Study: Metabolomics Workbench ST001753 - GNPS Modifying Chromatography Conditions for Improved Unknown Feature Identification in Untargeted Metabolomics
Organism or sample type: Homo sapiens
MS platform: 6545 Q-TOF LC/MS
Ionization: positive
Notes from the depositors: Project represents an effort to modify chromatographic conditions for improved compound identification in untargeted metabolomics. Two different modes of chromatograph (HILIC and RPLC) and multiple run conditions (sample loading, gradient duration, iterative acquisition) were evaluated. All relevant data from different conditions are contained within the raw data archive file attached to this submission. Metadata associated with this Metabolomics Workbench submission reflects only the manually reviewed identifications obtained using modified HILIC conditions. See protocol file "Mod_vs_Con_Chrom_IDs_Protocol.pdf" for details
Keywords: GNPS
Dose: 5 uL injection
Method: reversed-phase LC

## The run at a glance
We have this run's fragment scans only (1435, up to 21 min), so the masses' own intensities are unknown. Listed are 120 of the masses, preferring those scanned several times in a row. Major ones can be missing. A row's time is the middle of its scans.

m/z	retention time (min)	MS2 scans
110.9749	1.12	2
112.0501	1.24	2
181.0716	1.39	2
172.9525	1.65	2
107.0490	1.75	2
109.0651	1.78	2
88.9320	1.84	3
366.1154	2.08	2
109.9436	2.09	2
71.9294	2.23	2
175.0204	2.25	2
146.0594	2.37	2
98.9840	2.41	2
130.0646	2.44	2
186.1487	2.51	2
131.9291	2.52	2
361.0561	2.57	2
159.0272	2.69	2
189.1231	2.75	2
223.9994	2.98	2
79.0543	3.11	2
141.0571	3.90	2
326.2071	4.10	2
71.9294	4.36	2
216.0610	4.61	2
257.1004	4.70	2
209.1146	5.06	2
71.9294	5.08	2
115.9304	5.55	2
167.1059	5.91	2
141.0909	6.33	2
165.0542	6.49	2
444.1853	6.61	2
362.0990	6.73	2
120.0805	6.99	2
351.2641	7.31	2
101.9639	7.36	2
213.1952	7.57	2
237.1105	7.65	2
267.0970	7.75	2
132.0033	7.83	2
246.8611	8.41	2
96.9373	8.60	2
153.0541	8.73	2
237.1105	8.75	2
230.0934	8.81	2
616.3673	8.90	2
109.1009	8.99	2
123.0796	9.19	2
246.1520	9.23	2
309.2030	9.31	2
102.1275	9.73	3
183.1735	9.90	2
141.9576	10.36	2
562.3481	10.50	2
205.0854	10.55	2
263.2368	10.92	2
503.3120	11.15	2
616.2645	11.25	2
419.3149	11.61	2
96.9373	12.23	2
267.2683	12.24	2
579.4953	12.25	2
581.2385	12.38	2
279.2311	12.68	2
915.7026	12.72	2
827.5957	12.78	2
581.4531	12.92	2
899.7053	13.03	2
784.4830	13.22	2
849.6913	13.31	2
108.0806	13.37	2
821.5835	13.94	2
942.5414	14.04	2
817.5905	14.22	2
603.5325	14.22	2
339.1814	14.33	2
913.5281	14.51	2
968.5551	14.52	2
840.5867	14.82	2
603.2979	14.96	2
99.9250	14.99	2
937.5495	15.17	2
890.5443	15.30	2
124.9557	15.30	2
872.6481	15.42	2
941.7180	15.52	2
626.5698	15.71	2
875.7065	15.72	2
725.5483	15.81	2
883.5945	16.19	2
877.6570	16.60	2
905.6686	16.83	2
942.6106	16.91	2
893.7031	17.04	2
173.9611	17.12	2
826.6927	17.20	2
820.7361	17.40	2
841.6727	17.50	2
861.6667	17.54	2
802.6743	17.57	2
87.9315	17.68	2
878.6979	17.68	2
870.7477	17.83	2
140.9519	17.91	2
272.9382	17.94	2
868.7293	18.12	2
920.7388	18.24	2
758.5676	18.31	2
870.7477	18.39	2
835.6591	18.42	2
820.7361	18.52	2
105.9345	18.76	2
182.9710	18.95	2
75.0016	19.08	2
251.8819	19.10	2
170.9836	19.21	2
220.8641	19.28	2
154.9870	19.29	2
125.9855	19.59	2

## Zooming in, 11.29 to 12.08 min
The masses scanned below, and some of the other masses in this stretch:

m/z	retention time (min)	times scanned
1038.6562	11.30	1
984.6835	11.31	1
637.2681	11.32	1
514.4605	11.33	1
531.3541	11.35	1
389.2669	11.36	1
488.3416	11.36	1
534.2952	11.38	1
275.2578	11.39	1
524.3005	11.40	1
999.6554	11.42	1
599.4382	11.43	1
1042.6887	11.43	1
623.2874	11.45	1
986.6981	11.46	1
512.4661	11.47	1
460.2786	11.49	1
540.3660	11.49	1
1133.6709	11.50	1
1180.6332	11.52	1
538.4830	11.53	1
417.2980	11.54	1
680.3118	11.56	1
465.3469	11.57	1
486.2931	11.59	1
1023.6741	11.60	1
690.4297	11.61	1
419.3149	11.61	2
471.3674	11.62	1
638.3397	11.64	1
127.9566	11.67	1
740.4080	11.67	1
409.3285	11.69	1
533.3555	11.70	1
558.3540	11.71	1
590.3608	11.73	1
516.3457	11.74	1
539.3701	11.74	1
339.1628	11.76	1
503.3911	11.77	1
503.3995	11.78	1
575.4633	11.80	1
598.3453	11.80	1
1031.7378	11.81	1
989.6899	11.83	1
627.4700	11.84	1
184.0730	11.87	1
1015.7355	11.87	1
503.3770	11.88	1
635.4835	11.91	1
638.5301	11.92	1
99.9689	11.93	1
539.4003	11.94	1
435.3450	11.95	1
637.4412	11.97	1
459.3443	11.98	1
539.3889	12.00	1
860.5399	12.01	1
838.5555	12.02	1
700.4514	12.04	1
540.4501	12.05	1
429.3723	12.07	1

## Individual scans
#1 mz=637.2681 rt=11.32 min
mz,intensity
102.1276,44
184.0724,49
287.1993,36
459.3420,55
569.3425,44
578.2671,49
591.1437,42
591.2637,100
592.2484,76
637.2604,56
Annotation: Losses from the precursor: CH3NO to 592.2484, CH2O2 to 591.2637. Fragments with one fitting formula: 102.1276 C6H16N+.

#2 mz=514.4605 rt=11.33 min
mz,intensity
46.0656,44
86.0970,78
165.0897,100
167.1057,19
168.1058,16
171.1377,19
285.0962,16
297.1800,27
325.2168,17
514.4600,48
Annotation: Fragments with one fitting formula: 86.0970 C5H12N+, 46.0656 C2H8N+. Possible markers: 86.0970 (leucine or isoleucine immonium). Formula candidates: C34H60NO2+, score 0.46.

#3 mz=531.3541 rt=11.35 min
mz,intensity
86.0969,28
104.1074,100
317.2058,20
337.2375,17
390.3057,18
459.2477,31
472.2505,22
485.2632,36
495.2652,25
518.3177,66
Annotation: Fragments with one fitting formula: 104.1074 C5H14NO+, 86.0969 C5H12N+. Possible markers: 104.1074 (choline), 86.0969 (leucine or isoleucine immonium).

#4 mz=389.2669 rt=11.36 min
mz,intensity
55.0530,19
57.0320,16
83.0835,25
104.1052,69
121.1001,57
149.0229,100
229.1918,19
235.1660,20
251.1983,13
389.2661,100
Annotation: Fragments with one fitting formula: 55.0530 C4H7+.

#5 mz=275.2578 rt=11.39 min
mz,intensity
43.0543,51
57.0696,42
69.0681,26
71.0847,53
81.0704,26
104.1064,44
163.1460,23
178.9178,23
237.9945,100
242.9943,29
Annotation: Fragments with one fitting formula: 71.0847 C5H11+, 57.0696 C4H9+, 43.0543 C3H7+.

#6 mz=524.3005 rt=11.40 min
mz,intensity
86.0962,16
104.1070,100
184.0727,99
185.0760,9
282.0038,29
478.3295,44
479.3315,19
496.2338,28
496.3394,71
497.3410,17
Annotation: Fragments with one fitting formula: 104.1070 C5H14NO+, 86.0962 C5H12N+. Possible markers: 104.1070 (choline).

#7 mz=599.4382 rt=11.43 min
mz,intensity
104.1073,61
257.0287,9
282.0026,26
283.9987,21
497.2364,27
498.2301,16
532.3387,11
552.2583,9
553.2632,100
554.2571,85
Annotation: Fragments with one fitting formula: 104.1073 C5H14NO+. Possible markers: 104.1073 (choline).

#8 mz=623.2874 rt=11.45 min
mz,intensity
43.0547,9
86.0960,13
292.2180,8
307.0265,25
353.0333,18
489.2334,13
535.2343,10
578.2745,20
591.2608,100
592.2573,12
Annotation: Best ion formula, uncertain: C36H39N4O6+. (p = 0.54). Likely class: Tetrapyrroles and derivatives.
Peaks: 591.2608 C35H35N4O5+ loss of CH4O | 535.2343 C32H31N4O4+ loss of C4H8O2 | 86.0960 C5H12N+ | 43.0547 C3H7+
Possible structures for C36H38N4O6 [M+H]+ (probability): C=Cc1c2[nH]c(c1C)C=C1NC(=C3c4[nH]c(c(C)c4C(=O)C3C(=O)OC)C=c3[nH]c(c(C=O)c3CC)=C2)C(CCC(=O)OC)C1C (9%) | COC(=O)CCC1=C(C)C2=NC1=CC1=NC(=CC3=NC(=Cc4[nH]c(c(=C(C)O)c4C)=C2)C(C(C)=O)=C3C)C(C)=C1CCC(=O)OC (8%) | C=Cc1c2[nH]c(c1C)C=C1NC(C3=C(C(=O)OC)C(=O)c4c3[nH]c(c4C)C=c3[nH]c(c(C=O)c3CC)=C2)C(CCC(=O)OC)C1C (5%) | none of these (78%)

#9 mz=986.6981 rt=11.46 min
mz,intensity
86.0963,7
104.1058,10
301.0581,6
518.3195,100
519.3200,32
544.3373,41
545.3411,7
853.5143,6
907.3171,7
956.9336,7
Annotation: Fragments with one fitting formula: 104.1058 C5H14NO+, 86.0963 C5H12N+.

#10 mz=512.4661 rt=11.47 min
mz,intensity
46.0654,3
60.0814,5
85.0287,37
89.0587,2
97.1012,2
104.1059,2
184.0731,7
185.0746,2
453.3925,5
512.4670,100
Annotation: acylcarnitine; CAR 24:0; C31H61NO4; [M+H]+.
Peaks: 512.4670 C31H62NO4+ precursor | 453.3925 C28H53O4+ loss of C3H9N | 104.1059 C5H14NO+ | 97.1012 C7H13+ | 85.0287 C4H5O2+ | 60.0814 C3H10N+ | 46.0654 C2H8N+

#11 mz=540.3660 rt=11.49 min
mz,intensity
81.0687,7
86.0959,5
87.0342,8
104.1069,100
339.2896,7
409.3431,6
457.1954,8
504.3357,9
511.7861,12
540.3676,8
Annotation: Best ion formula, uncertain: C26H55NO8P+. (p = 0.57). Likely class: Glycerophospholipids.
Peaks: 540.3676 C26H55NO8P+ precursor | 409.3431 C22H50O4P+ | 339.2896 C21H39O3+ | 104.1069 C5H14NO+ | 86.0959 C5H12N+ | 81.0687 C6H9+

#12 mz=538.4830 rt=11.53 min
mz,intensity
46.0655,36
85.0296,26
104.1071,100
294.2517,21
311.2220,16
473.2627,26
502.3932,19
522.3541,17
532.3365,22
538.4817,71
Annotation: Fragments with one fitting formula: 104.1071 C5H14NO+, 46.0655 C2H8N+. Possible markers: 104.1071 (choline). Formula candidates: C33H64NO4+, score 0.32.

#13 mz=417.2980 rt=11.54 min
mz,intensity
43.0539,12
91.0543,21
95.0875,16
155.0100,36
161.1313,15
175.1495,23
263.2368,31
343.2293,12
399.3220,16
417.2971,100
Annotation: Fragments with one fitting formula: 91.0543 C7H7+, 43.0539 C3H7+. Possible markers: 91.0543 (benzyl or tropylium).

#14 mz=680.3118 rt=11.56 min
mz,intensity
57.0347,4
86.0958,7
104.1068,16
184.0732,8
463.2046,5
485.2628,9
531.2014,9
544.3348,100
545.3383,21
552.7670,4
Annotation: Fragments with one fitting formula: 104.1068 C5H14NO+, 86.0958 C5H12N+. Possible markers: 104.1068 (choline).

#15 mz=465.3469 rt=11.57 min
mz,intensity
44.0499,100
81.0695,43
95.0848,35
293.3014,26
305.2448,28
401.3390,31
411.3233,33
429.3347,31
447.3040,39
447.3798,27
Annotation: Fragments with one fitting formula: 81.0695 C6H9+, 44.0499 C2H6N+.

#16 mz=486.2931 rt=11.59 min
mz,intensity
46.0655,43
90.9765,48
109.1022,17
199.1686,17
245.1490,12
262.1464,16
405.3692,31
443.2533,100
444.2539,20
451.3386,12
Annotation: Fragments with one fitting formula: 109.1022 C8H13+, 46.0655 C2H8N+.

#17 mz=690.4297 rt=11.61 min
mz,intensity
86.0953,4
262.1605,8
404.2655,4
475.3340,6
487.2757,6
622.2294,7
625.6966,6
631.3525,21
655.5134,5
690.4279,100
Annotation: Losses from the precursor: C3H9N to 631.3525. Fragments with one fitting formula: 86.0953 C5H12N+.

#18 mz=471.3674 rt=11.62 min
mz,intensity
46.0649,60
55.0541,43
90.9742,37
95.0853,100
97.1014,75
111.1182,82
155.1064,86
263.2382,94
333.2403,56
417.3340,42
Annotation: Best ion formula, uncertain: C27H51O6+.

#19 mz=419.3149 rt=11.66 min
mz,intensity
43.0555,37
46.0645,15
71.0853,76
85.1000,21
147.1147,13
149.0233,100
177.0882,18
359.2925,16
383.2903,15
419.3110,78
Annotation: Losses from the precursor: C2H4O2 to 359.2925. Fragments with one fitting formula: 85.1000 C6H13+, 71.0853 C5H11+, 46.0645 C2H8N+.

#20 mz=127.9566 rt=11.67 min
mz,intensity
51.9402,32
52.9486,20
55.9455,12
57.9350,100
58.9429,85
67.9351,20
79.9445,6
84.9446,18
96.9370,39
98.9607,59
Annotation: Reads as inorganic or metal-containing ion. (p = 0.80)

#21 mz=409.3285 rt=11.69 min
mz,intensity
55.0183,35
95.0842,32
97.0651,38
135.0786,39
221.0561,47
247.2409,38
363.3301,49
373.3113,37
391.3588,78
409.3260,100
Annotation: Fragments with one fitting formula: 55.0183 C3H3O+.

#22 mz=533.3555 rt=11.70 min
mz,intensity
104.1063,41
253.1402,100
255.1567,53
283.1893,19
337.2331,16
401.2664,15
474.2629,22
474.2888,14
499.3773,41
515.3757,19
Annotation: Fragments with one fitting formula: 104.1063 C5H14NO+. Possible markers: 104.1063 (choline).

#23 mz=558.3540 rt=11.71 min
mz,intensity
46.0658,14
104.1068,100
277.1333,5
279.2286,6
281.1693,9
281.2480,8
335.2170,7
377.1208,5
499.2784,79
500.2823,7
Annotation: Tentatively the lipid LPC 19:1 (C27H54NO7P, [M+Na]+). (p = 0.64).
Peaks: 499.2784 C24H45NaO7P+ loss of C3H9N | 335.2170 C18H32NaO4+ | 281.2480 C18H33O2+ | 279.2286 C16H32NaO2+ | 104.1068 C5H14NO+ | 46.0658 C2H8N+

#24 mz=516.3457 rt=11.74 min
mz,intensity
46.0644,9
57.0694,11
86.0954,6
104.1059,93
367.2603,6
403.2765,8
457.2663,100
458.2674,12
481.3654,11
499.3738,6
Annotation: Fragments with one fitting formula: 104.1059 C5H14NO+, 86.0954 C5H12N+, 57.0694 C4H9+, 46.0644 C2H8N+. Possible markers: 104.1059 (choline).

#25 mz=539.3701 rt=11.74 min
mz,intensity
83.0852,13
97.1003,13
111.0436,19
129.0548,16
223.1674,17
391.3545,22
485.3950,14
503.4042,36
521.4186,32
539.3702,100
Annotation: Fragments with one fitting formula: 97.1003 C7H13+, 83.0852 C6H11+.

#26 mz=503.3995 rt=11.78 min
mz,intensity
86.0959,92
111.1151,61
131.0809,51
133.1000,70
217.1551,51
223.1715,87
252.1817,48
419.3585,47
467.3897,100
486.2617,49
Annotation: Fragments with one fitting formula: 131.0809 C5H11N2O2+, 86.0959 C5H12N+. Possible markers: 86.0959 (leucine or isoleucine immonium).

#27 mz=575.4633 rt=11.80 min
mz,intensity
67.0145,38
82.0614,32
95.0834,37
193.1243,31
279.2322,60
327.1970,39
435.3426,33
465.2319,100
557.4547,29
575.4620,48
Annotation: Losses from the precursor: H2O to 557.4547.

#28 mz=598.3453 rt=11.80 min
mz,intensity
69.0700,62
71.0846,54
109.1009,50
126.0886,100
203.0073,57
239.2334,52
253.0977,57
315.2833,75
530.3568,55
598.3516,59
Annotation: Fragments with one fitting formula: 109.1009 C8H13+, 71.0846 C5H11+, 69.0700 C5H9+.

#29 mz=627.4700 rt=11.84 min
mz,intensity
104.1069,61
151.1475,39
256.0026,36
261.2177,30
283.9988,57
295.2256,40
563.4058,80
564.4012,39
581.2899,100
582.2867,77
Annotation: Fragments with one fitting formula: 151.1475 C11H19+, 104.1069 C5H14NO+. Possible markers: 104.1069 (choline).

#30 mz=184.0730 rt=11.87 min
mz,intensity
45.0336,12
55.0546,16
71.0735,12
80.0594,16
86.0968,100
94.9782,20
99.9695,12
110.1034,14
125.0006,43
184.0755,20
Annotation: The ion is C5H15NO4P+. (p = 0.98). Likely class: Organic phosphoric acids and derivatives.
Peaks: 125.0006 C2H6O4P+ loss of C3H9N | 86.0968 C5H12N+ loss of H3PO4 | 55.0546 C4H7+ | 45.0336 C2H5O+

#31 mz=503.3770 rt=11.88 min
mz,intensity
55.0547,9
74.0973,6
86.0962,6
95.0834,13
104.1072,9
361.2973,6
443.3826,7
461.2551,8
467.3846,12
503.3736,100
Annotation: Fragments with one fitting formula: 104.1072 C5H14NO+, 86.0962 C5H12N+, 74.0973 C4H12N+, 55.0547 C4H7+. Possible markers: 104.1072 (choline), 86.0962 (leucine or isoleucine immonium).

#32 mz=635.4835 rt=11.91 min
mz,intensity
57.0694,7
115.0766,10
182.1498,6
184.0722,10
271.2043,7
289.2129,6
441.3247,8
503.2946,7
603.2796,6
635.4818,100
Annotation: Fragments with one fitting formula: 57.0694 C4H9+.

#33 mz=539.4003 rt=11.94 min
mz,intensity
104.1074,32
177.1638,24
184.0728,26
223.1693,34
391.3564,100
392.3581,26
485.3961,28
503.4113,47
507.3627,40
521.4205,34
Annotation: Fragments with one fitting formula: 104.1074 C5H14NO+. Possible markers: 104.1074 (choline).

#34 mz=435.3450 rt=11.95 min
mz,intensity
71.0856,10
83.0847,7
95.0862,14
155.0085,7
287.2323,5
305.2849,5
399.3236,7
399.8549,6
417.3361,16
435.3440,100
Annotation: Losses from the precursor: 2 H2O to 399.3236. Fragments with one fitting formula: 95.0862 C7H11+, 83.0847 C6H11+, 71.0856 C5H11+.

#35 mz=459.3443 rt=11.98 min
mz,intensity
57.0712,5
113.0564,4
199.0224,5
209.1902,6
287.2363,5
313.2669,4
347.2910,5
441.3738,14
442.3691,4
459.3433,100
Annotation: Not annotated.

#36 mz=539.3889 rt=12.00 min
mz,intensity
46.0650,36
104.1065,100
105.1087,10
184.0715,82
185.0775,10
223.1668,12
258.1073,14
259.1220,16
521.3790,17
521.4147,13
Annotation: Losses from the precursor: H2O to 521.3790. Fragments with one fitting formula: 104.1065 C5H14NO+, 46.0650 C2H8N+. Possible markers: 104.1065 (choline).

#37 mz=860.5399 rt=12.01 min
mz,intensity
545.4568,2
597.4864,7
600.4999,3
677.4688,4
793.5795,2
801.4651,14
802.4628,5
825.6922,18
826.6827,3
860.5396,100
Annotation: Best ion formula, uncertain: C46H80NNaO10P+. (p = 0.57).
Peaks: 860.5396 C46H80NNaO10P+ precursor | 802.4628 C42H70NNaO10P+ loss of C4H10 | 801.4651 C43H71NaO10P+ loss of C3H9N

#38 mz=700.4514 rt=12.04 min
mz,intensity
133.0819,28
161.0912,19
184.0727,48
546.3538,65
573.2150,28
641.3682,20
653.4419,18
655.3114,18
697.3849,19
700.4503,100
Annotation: Fragments with one fitting formula: 161.0912 C6H13N2O3+.

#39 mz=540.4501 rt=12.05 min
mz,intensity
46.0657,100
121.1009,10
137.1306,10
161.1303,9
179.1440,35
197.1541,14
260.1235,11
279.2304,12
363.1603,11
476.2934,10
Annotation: Fragments with one fitting formula: 121.1009 C9H13+, 46.0657 C2H8N+.

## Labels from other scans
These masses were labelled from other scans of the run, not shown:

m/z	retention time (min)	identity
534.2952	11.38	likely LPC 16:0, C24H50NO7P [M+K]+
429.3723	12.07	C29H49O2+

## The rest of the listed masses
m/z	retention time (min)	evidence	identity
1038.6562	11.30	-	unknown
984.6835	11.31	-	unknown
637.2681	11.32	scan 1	unknown
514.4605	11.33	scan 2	unknown
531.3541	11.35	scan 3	unknown
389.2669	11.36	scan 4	unknown
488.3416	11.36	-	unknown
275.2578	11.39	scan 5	unknown
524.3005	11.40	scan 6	unknown
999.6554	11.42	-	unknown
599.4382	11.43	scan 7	unknown
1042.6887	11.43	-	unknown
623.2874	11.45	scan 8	tentatively C36H39N4O6+
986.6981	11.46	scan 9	unknown
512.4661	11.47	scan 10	CAR 24:0, C31H61NO4 [M+H]+
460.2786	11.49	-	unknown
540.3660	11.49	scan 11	tentatively C26H55NO8P+
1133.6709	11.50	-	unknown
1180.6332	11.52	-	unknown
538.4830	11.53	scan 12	unknown
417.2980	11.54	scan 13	unknown
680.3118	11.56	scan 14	unknown
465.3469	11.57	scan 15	unknown
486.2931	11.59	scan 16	unknown
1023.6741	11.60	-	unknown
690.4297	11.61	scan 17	unknown
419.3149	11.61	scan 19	unknown
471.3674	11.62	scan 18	tentatively C27H51O6+
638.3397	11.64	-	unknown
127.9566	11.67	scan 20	probably an inorganic or metal-containing ion
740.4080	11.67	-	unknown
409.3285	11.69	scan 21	unknown
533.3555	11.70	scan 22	unknown
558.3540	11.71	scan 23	tentatively LPC 19:1, C27H54NO7P [M+Na]+
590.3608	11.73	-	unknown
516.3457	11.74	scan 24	unknown
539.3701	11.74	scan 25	unknown
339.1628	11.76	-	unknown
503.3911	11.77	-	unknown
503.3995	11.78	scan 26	unknown
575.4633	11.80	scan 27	unknown
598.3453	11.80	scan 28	unknown
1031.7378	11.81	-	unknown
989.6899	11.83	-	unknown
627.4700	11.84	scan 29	unknown
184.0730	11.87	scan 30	C5H15NO4P+
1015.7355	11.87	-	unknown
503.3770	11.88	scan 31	unknown
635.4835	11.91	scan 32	unknown
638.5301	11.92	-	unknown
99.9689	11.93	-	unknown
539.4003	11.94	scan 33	unknown
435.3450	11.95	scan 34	unknown
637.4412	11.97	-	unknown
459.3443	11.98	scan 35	unknown
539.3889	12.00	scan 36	unknown
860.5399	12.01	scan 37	tentatively C46H80NNaO10P+
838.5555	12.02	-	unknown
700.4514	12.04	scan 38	unknown
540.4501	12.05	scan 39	unknown